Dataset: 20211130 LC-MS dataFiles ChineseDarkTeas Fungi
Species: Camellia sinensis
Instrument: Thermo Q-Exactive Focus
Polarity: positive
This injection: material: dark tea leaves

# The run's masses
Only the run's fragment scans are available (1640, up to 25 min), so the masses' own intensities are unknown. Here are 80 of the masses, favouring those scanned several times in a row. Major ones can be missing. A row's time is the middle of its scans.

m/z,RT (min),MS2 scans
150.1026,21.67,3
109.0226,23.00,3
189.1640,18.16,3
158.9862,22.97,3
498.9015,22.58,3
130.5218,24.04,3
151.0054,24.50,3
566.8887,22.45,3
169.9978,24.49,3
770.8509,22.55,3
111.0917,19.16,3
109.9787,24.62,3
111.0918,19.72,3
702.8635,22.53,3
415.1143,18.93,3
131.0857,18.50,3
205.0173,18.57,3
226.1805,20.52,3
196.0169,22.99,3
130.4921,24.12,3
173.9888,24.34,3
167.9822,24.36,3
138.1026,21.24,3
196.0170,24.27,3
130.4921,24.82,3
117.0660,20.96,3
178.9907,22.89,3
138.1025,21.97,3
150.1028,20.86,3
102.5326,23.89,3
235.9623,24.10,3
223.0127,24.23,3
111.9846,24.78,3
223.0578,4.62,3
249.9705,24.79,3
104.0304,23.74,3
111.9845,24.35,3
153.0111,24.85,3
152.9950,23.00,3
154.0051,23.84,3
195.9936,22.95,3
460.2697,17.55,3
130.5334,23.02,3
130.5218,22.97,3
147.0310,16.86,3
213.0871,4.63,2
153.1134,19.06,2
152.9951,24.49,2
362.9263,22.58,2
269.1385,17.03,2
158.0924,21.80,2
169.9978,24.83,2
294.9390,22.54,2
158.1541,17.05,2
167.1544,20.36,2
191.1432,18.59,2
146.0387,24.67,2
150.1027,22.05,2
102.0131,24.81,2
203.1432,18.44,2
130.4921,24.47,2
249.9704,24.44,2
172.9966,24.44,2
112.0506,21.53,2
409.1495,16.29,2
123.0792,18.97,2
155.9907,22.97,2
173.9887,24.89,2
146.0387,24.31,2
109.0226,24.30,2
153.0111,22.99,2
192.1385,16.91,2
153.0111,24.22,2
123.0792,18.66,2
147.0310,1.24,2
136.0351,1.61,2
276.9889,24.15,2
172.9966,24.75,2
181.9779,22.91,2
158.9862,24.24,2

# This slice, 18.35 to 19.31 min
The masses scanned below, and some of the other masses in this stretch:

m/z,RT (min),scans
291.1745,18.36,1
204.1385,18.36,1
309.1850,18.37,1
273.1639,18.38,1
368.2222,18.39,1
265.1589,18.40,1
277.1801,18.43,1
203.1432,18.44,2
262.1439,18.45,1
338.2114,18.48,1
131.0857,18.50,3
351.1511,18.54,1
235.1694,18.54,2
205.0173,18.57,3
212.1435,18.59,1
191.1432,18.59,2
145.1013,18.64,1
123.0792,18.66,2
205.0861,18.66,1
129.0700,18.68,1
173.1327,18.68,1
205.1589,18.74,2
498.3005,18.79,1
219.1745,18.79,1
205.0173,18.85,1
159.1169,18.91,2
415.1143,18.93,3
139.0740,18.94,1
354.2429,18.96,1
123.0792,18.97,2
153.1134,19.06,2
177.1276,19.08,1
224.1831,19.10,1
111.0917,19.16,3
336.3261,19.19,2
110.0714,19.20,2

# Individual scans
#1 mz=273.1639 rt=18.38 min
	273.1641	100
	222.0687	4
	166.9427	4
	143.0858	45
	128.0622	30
Ion formula C21H21+; adduct and structure open.
Assigned peaks:
  m/z 128.0622 C10H8+•
  m/z 143.0858 C11H11+
  m/z 273.1641 C21H21+ precursor

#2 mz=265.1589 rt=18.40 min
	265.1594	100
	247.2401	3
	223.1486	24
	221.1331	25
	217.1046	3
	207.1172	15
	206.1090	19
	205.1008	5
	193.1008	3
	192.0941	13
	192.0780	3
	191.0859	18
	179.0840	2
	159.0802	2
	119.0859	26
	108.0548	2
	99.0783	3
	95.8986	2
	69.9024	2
Ion formula C19H21O+; adduct and structure open.
Assigned peaks:
  m/z 119.0859 C9H11+
  m/z 159.0802 C11H11O+
  m/z 191.0859 C15H11+ (loss of C4H10O)
  m/z 192.0941 C15H12+•
  m/z 193.1008 C15H13+ (loss of C4H8O)
  m/z 205.1008 C16H13+ (loss of C3H8O)
  m/z 206.1090 C16H14+•
  m/z 207.1172 C16H15+ (loss of C3H6O)
  m/z 221.1331 C17H17+ (loss of C2H4O)
  m/z 223.1486 C17H19+ (loss of C2H2O)
  m/z 265.1594 C19H21O+ precursor

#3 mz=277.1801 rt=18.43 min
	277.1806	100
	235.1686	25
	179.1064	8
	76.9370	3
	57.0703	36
Tentatively (2,6-ditert-butyl-4-formylphenyl) acetate, CC(=O)Oc1c(C(C)(C)C)cc(C=O)cc1C(C)(C)C or a related isomer (C17H24O3, [M+H]+).
Assigned peaks:
  m/z 57.0703 C4H9+
  m/z 179.1064 C11H15O2+ (loss of C6H10O)
  m/z 277.1806 C17H25O3+ precursor
Chance of each structure for C17H24O3 [M+H]+:
  (2,6-ditert-butyl-4-formylphenyl) acetate, CC(=O)Oc1c(C(C)(C)C)cc(C=O)cc1C(C)(C)C: 0.21
  (2,4-ditert-butyl-6-formylphenyl) acetate, CC(=O)Oc1c(C=O)cc(C(C)(C)C)cc1C(C)(C)C: 0.05
  (3,6-ditert-butyl-2-formylphenyl) acetate, CC(=O)Oc1c(C(C)(C)C)ccc(C(C)(C)C)c1C=O: 0.03
  CC(=O)OC=C1C=C(C(C)(C)C)C(=O)C(C(C)(C)C)=C1: 0.03
  none of these: 0.68

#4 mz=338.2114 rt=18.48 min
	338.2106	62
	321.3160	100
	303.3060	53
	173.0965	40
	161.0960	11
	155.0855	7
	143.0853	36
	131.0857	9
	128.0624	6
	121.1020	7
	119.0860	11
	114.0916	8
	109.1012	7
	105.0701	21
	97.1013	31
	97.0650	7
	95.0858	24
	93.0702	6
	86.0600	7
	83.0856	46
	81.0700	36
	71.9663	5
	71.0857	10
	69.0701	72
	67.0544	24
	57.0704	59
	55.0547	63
By mass alone: 161.0960 C11H13O+, 155.0855 C12H11+, 131.0857 C10H11+, 119.0860 C9H11+, 114.0916 C6H12NO+, 109.1012 C8H13+, 105.0701 C8H9+, 97.1013 C7H13+, 97.0650 C6H9O+, 95.0858 C7H11+, 93.0702 C7H9+, 86.0600 C4H8NO+, 83.0856 C6H11+, 81.0700 C6H9+, 71.0857 C5H11+, 69.0701 C5H9+, 67.0544 C5H7+, 57.0704 C4H9+, 55.0547 C4H7+.

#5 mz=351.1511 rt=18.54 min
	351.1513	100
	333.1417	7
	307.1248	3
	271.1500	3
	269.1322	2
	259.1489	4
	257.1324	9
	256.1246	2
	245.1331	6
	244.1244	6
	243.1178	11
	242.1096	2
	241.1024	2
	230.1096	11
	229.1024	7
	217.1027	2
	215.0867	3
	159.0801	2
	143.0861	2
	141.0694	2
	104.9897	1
Precursor ion composition C22H24O2P+; no structure assigned.

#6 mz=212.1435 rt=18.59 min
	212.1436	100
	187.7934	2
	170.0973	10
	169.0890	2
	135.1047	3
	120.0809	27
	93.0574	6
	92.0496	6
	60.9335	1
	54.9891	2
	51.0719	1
[M+H]+ of C15H17N; best candidate, uncertain: N-phenyl-4-propan-2-ylaniline, CC(C)c1ccc(Nc2ccccc2)cc1. Likely class: Benzene and substituted derivatives.
Assigned peaks:
  m/z 92.0496 C6H6N+
  m/z 93.0574 C6H7N+•
  m/z 120.0809 C8H10N+ (loss of C7H8)
  m/z 135.1047 C9H13N+•
  m/z 170.0973 C12H12N+ (loss of C3H6)
  m/z 212.1436 C15H18N+ precursor
Chance of each structure for C15H17N [M+H]+:
  N-phenyl-4-propan-2-ylaniline, CC(C)c1ccc(Nc2ccccc2)cc1: 0.67
  none of these: 0.33

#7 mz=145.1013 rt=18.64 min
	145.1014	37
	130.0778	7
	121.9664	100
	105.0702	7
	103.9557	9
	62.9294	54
Ion formula C11H13+; adduct and structure open. Possibly formed in the source. Much of the strong signal is not assigned to this ion.

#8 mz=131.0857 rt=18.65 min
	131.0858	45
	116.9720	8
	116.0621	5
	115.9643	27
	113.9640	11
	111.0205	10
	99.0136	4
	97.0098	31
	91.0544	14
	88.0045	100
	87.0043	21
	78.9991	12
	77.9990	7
Tentative composition C10H11+. Much of the strong signal is not assigned to this ion.

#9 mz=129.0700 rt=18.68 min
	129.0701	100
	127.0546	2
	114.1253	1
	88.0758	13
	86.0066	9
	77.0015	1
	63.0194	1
Tentative composition C10H9+. A better scan would help confirm this.

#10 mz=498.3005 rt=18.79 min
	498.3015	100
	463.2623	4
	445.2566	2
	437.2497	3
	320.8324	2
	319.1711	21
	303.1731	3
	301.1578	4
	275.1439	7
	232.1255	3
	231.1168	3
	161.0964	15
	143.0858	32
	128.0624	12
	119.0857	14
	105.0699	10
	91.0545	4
By mass alone: 143.0858 C11H11+, 119.0857 C9H11+, 105.0699 C8H9+, 91.0545 C7H7+.

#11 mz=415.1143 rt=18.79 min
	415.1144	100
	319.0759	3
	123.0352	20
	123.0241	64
C26H17F2O3+; most likely C26H16F2O3 as [M+H]+. No structure assigned.
Chance of each structure for C26H16F2O3 [M+H]+:
  O=C(c1ccc(F)cc1)c1ccc(Oc2ccc(C(=O)c3ccc(F)cc3)cc2)cc1: 0.49
  O=C(c1ccc(Oc2ccc(C(=O)c3cccc(F)c3)cc2)cc1)c1cccc(F)c1: 0.05
  none of these: 0.46

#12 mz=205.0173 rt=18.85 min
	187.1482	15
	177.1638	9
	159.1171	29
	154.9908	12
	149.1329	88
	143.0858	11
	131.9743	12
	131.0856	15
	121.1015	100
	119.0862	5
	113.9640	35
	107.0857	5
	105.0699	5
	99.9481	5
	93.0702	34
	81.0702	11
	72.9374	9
Likely inorganic or metal-containing ion. A better scan would help confirm this.

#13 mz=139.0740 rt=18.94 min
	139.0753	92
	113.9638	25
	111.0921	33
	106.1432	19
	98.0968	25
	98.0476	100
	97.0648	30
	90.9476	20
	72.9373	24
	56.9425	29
By mass alone: 97.0648 C6H9O+.

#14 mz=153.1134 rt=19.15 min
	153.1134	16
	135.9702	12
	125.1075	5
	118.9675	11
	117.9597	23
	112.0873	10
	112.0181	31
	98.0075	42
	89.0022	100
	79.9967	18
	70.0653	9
Tentative composition C7H13N4+. Much of the strong signal is not assigned to this ion.

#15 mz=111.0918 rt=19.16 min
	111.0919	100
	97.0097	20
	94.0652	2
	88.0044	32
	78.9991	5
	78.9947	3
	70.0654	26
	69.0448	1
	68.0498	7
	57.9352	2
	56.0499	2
Ion formula C6H11N2+; adduct and structure open.

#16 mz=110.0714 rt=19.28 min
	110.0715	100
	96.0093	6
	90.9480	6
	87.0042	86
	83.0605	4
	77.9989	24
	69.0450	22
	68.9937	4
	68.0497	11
C5H8N3+; most likely C5H7N3 as [M+H]+. No structure assigned.

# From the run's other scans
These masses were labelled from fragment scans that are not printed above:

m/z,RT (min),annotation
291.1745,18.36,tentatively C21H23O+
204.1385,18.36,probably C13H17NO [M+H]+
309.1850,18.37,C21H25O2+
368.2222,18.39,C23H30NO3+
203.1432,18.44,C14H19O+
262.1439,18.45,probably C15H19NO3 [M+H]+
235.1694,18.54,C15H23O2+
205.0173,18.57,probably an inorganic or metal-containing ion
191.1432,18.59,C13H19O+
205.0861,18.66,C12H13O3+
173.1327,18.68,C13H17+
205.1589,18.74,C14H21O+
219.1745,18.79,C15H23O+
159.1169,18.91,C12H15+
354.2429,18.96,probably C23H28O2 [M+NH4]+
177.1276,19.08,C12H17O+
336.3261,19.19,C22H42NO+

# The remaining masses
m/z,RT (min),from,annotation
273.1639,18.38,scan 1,C21H21+
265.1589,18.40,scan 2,C19H21O+
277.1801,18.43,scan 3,"tentatively (2,6-ditert-butyl-4-formylphenyl) acetate or an isomer, C17H24O3 [M+H]+, usually a lab contaminant"
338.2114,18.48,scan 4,no label
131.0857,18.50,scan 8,tentatively C10H11+ (the spectrum may be mixed)
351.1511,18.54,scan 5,C22H24O2P+
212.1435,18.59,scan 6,"tentatively N-phenyl-4-propan-2-ylaniline, C15H17N [M+H]+, usually a lab contaminant"
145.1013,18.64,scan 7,probably C11H13+ (the spectrum may be mixed)
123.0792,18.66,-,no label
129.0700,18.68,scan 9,tentatively C10H9+
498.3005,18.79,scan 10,no label
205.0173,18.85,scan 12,probably an inorganic or metal-containing ion
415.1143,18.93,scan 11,probably C26H16F2O3 [M+H]+
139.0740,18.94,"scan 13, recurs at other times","no label (perhaps background, or a peak's tail)"
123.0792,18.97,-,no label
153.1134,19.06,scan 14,tentatively C7H13N4+ (the spectrum may be mixed)
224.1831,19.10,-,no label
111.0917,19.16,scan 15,probably C6H11N2+
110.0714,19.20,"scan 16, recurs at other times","probably C5H7N3 [M+H]+ (perhaps background, or a peak's tail)"